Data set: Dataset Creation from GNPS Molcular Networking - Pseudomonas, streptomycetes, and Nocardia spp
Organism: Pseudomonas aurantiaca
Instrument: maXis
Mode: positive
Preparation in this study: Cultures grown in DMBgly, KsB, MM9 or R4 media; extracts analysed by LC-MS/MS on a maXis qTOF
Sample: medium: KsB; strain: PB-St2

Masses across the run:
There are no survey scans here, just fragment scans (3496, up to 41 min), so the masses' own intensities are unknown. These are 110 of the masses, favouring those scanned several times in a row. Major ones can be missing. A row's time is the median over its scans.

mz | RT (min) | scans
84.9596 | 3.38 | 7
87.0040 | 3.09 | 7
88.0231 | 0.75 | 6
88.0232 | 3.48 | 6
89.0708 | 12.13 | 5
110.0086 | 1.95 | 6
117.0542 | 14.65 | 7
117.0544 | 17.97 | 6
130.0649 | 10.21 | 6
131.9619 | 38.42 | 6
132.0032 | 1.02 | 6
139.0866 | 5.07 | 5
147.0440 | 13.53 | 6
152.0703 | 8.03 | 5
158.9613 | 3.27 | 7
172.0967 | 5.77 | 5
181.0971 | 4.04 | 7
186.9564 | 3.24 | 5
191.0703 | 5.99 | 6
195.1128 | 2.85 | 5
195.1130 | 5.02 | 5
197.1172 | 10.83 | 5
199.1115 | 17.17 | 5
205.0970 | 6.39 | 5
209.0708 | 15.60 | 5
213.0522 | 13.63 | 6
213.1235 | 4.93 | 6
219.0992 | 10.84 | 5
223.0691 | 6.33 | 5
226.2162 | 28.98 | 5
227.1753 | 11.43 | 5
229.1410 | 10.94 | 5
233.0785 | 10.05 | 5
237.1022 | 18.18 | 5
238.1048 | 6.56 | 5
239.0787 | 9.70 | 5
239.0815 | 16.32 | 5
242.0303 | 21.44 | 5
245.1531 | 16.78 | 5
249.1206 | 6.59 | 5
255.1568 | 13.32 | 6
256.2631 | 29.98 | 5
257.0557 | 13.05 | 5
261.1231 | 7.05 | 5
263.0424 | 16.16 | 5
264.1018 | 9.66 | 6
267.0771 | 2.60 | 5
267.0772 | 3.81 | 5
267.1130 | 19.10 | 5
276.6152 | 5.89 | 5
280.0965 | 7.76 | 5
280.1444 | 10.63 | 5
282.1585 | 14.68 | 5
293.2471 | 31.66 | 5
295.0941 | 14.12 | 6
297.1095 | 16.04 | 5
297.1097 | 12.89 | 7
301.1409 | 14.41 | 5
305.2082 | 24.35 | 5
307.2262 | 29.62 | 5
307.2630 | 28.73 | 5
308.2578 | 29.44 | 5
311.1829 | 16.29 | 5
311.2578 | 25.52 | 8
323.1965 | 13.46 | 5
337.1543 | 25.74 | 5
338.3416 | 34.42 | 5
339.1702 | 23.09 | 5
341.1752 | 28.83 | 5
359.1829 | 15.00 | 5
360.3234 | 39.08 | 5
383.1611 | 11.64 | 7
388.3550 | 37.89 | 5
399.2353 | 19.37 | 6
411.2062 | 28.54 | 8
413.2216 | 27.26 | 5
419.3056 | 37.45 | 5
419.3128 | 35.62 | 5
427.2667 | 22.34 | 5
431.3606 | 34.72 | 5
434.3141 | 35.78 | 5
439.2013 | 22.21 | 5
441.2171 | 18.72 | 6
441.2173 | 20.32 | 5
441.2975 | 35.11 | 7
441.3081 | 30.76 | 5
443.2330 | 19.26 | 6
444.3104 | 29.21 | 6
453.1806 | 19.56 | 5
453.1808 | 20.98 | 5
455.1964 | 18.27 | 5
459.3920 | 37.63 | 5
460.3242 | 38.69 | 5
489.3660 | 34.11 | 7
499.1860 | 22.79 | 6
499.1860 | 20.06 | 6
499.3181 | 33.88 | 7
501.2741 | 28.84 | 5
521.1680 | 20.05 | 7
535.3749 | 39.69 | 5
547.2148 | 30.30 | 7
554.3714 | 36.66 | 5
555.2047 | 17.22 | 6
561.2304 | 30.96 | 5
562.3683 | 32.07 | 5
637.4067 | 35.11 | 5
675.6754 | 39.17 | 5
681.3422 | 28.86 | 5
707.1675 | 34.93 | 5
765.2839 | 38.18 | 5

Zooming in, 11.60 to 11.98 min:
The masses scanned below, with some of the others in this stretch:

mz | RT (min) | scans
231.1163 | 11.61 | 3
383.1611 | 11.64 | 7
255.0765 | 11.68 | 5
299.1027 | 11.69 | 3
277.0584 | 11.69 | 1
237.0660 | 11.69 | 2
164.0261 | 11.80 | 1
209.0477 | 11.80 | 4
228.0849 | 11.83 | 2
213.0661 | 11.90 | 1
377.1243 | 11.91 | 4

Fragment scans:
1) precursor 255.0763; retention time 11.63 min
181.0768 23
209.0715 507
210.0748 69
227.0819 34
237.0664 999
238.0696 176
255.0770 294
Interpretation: Likely formula C14H10N2O3 ([M+H]+, ion C14H11N2O3+). Estimated probability 0.97.
Ranked candidates for C14H10N2O3 [M+H]+: 12% 6-(hydroxymethyl)phenazine-1-carboxylic acid, O=C(O)c1cccc2nc3c(CO)cccc3nc12 | 88% none of these
Peak formulas, by exact mass: 209.0715: C13H9N2O+ (CH2O2 lost) | 237.0664: C14H9N2O2+ (H2O lost) | 255.0770: C14H11N2O3+ precursor

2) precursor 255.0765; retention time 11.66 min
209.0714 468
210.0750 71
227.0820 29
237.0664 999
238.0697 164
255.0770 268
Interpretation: Likely formula C14H10N2O3 ([M+H]+, ion C14H11N2O3+). Estimated probability 0.97.
Ranked candidates for C14H10N2O3 [M+H]+: 12% 6-(hydroxymethyl)phenazine-1-carboxylic acid, O=C(O)c1cccc2nc3c(CO)cccc3nc12 | 88% none of these
Peak formulas, by exact mass: 209.0714: C13H9N2O+ (CH2O2 lost) | 237.0664: C14H9N2O2+ (H2O lost) | 255.0770: C14H11N2O3+ precursor

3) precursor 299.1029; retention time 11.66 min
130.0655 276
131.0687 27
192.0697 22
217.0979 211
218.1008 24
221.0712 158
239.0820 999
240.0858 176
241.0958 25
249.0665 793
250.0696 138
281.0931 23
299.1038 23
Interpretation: Ion formula probably C16H15N2O4+. Estimated probability 0.65.
Peak formulas, by exact mass: 130.0655: C9H8N+ | 217.0979: C12H13N2O2+ (C4H2O2 lost) | 221.0712: C14H9N2O+ (C2H6O3 lost) | 239.0820: C14H11N2O2+ (C2H4O2 lost) | 249.0665: C15H9N2O2+ | 299.1038: C16H15N2O4+ precursor

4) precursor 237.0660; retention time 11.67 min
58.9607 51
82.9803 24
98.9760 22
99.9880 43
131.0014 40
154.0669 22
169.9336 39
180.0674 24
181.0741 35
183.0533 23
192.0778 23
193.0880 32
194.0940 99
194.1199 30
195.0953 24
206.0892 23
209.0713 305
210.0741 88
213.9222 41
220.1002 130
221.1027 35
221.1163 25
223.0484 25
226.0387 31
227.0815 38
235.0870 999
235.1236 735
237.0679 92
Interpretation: Ion formula probably C14H9N2O2+. This ion alone may not settle the call. Much of the strong signal is not assigned to this ion.

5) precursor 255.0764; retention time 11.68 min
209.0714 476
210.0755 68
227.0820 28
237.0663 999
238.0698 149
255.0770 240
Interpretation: Likely formula C14H10N2O3 ([M+H]+, ion C14H11N2O3+). Estimated probability 0.97.
Ranked candidates for C14H10N2O3 [M+H]+: 12% 6-(hydroxymethyl)phenazine-1-carboxylic acid, O=C(O)c1cccc2nc3c(CO)cccc3nc12 | 88% none of these
Peak formulas, by exact mass: 209.0714: C13H9N2O+ (CH2O2 lost) | 237.0663: C14H9N2O2+ (H2O lost) | 255.0770: C14H11N2O3+ precursor

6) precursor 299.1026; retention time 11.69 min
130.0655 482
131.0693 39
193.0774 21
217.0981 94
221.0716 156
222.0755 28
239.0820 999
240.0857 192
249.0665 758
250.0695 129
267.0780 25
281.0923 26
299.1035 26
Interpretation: Ion formula probably C16H15N2O4+. Estimated probability 0.65.
Peak formulas, by exact mass: 130.0655: C9H8N+ | 217.0981: C12H13N2O2+ (C4H2O2 lost) | 221.0716: C14H9N2O+ (C2H6O3 lost) | 239.0820: C14H11N2O2+ (C2H4O2 lost) | 249.0665: C15H9N2O2+ | 299.1035: C16H15N2O4+ precursor

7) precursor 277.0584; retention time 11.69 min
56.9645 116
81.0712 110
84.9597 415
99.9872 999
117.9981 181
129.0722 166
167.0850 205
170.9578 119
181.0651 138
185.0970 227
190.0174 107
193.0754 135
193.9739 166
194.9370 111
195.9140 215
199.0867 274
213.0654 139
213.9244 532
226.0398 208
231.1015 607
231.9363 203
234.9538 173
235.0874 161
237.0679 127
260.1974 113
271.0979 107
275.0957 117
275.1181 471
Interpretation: Elutes with scan 1, and together they fit one molecule, C14H10N2O3, as [M+H]+ there and [M+Na]+ here. That would make the ion C14H10N2NaO3+.

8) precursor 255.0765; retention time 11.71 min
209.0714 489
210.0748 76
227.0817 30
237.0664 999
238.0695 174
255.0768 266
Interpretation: Likely formula C14H10N2O3 ([M+H]+, ion C14H11N2O3+). Estimated probability 0.97.
Ranked candidates for C14H10N2O3 [M+H]+: 12% 6-(hydroxymethyl)phenazine-1-carboxylic acid, O=C(O)c1cccc2nc3c(CO)cccc3nc12 | 88% none of these
Peak formulas, by exact mass: 209.0714: C13H9N2O+ (CH2O2 lost) | 237.0664: C14H9N2O2+ (H2O lost) | 255.0768: C14H11N2O3+ precursor

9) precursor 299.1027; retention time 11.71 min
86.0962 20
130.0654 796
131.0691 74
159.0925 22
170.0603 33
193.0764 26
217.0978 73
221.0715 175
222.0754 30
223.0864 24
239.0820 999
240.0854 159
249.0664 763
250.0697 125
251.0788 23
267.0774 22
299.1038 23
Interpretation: Ion formula probably C16H15N2O4+. Estimated probability 0.65.
Peak formulas, by exact mass: 130.0654: C9H8N+ | 217.0978: C12H13N2O2+ (C4H2O2 lost) | 221.0715: C14H9N2O+ (C2H6O3 lost) | 239.0820: C14H11N2O2+ (C2H4O2 lost) | 249.0664: C15H9N2O2+ | 299.1038: C16H15N2O4+ precursor

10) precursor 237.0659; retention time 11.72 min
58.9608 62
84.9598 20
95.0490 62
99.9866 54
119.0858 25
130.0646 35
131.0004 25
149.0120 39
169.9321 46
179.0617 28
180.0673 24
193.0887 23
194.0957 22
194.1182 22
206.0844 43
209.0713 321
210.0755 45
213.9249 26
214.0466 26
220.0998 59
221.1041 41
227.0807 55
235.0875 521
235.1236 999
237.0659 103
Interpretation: Ion formula C14H9N2O2+; adduct and structure open. This ion alone may not settle the call. Much of the strong signal is not assigned to this ion.

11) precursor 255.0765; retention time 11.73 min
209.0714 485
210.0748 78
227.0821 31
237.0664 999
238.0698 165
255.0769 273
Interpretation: Likely formula C14H10N2O3 ([M+H]+, ion C14H11N2O3+). Estimated probability 0.97.
Ranked candidates for C14H10N2O3 [M+H]+: 12% 6-(hydroxymethyl)phenazine-1-carboxylic acid, O=C(O)c1cccc2nc3c(CO)cccc3nc12 | 88% none of these
Peak formulas, by exact mass: 209.0714: C13H9N2O+ (CH2O2 lost) | 237.0664: C14H9N2O2+ (H2O lost) | 255.0769: C14H11N2O3+ precursor

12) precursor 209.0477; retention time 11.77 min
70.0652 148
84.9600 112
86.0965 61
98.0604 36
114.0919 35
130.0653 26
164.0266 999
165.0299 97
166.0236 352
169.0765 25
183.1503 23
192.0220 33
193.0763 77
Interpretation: Likely formula C10H9ClN2O ([M+H]+, ion C10H10ClN2O+). Estimated probability 0.81. Likely class: Indoles and derivatives.
Peak formulas, by exact mass: 70.0652: C4H8N+ | 164.0266: C9H7ClN+ (CH3NO lost)

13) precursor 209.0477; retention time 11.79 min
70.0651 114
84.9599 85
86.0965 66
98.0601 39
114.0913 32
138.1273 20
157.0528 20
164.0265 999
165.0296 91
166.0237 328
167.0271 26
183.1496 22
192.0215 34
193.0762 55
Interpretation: Likely formula C10H9ClN2O ([M+H]+, ion C10H10ClN2O+). Estimated probability 0.81. Likely class: Indoles and derivatives.
Peak formulas, by exact mass: 70.0651: C4H8N+ | 164.0265: C9H7ClN+ (CH3NO lost)

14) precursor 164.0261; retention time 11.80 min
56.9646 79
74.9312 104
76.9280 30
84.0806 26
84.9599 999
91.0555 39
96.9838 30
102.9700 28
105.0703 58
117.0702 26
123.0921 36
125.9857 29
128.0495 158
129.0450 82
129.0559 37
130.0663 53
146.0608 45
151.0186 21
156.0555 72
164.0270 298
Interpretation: Ion formula probably C9H7ClN+. Possibly formed in the source. Much of the strong signal is not assigned to this ion.

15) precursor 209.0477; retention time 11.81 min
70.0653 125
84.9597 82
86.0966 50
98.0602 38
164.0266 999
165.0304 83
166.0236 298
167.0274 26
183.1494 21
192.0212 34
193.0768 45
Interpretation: Likely formula C10H9ClN2O ([M+H]+, ion C10H10ClN2O+). Estimated probability 0.81. Likely class: Indoles and derivatives.
Peak formulas, by exact mass: 70.0653: C4H8N+ | 164.0266: C9H7ClN+ (CH3NO lost)

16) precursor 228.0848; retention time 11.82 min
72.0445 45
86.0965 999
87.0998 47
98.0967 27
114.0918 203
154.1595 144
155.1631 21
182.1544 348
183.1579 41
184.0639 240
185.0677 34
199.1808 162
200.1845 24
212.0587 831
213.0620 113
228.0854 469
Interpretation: By mass alone: 114.0918 C6H12NO+, 86.0965 C5H12N+. Commonly read as 86.0965 (leucine or isoleucine immonium), though other structures fit. Formula: undetermined. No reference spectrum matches.

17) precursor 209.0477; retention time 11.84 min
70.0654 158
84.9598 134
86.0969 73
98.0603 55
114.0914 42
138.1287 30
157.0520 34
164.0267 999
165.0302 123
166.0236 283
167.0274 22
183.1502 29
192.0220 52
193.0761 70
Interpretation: Likely formula C10H9ClN2O ([M+H]+, ion C10H10ClN2O+). Estimated probability 0.81. Likely class: Indoles and derivatives.
Peak formulas, by exact mass: 70.0654: C4H8N+ | 98.0603: C5H8NO+ | 164.0267: C9H7ClN+ (CH3NO lost) | 192.0220: C10H7ClNO+ (NH3 lost)

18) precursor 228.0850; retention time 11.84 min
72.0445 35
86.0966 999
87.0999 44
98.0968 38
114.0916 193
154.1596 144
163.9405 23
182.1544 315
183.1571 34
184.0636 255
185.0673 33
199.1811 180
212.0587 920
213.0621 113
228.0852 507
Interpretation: By mass alone: 114.0916 C6H12NO+, 86.0966 C5H12N+. Commonly read as 86.0966 (leucine or isoleucine immonium), though other structures fit. Formula: undetermined. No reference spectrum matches.

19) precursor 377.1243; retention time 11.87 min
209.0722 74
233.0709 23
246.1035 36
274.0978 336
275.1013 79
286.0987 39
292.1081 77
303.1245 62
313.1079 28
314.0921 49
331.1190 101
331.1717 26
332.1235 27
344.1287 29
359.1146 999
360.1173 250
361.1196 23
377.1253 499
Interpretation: Losses from the precursor: H2O to 359.1146, CH2O2 to 331.1190. Tentative formulas, best first: C20H17N4O4+, score 0.77. Under C20H17N4O4+: fragments: 359.1146 C20H15N4O3+, 331.1190 C19H15N4O2+, 314.0921 C19H12N3O2+, 303.1245 C18H15N4O+, 292.1081 C17H14N3O2+, 274.0978 C17H12N3O+, 209.0722 C13H9N2O+. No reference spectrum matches.

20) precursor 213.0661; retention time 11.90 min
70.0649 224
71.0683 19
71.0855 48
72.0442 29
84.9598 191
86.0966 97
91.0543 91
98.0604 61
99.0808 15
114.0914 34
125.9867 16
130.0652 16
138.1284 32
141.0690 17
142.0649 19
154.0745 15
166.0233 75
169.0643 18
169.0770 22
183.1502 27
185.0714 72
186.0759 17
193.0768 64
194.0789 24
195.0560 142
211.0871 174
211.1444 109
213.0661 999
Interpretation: Losses from the precursor: H2O to 195.0560, CO to 185.0714. By mass alone: 169.0770 C11H9N2+, 142.0649 C10H8N+, 130.0652 C9H8N+, 99.0808 C6H11O+, 91.0543 C7H7+, 72.0442 C3H6NO+, 71.0855 C5H11+. Commonly read as 91.0543 (benzyl or tropylium), though other structures fit. Formula: undetermined. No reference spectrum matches.

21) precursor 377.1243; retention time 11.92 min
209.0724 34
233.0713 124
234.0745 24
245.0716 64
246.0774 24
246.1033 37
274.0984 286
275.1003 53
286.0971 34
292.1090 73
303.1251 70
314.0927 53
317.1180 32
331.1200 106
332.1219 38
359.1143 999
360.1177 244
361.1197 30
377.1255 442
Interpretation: Losses from the precursor: H2O to 359.1143, CH2O2 to 331.1200. Tentative formulas, best first: C20H17N4O4+, score 0.66. Top candidate: [M+H]+ of C20H16N4O4. Under C20H17N4O4+: assigned ions: 359.1143 C20H15N4O3+, 331.1200 C19H15N4O2+, 314.0927 C19H12N3O2+, 303.1251 C18H15N4O+, 292.1090 C17H14N3O2+, 274.0984 C17H12N3O+, 245.0716 C16H9N2O+, 233.0713 C15H9N2O+. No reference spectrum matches.

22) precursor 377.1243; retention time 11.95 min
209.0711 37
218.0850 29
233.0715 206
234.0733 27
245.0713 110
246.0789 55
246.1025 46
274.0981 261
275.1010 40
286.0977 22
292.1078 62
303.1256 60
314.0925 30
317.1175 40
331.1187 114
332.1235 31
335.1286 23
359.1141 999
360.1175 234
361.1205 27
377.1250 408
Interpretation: Losses from the precursor: H2O to 359.1141. Tentative formulas, best first: C20H17N4O4+, score 0.83. Under C20H17N4O4+: fragment formulas: 359.1141 C20H15N4O3+, 331.1187 C19H15N4O2+, 303.1256 C18H15N4O+, 292.1078 C17H14N3O2+, 274.0981 C17H12N3O+, 246.1025 C16H12N3+, 245.0713 C16H9N2O+, 233.0715 C15H9N2O+. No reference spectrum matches.

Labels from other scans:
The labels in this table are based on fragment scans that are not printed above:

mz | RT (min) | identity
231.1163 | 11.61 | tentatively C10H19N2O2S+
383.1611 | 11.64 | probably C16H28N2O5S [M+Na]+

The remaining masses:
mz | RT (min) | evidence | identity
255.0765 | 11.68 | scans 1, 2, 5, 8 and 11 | probably C14H10N2O3 [M+H]+
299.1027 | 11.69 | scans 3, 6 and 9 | tentatively C16H15N2O4+
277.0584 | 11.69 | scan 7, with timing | probably [M+Na]+ of the molecule that gives 255.0765 (C14H10N2O3)
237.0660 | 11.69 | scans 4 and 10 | tentatively C14H9N2O2+ (the spectrum may be mixed)
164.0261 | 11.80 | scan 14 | tentatively C9H7ClN+ (the spectrum may be mixed)
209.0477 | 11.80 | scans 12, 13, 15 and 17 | probably C10H9ClN2O [M+H]+
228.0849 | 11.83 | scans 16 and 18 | unlabelled
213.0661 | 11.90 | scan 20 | unlabelled
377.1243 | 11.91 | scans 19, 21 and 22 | unlabelled

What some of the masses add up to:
- At 11.68 min, 2 masses probably come from one molecule, C14H10N2O3: 255.0765 [M+H]+ and 277.0584 [M+Na]+.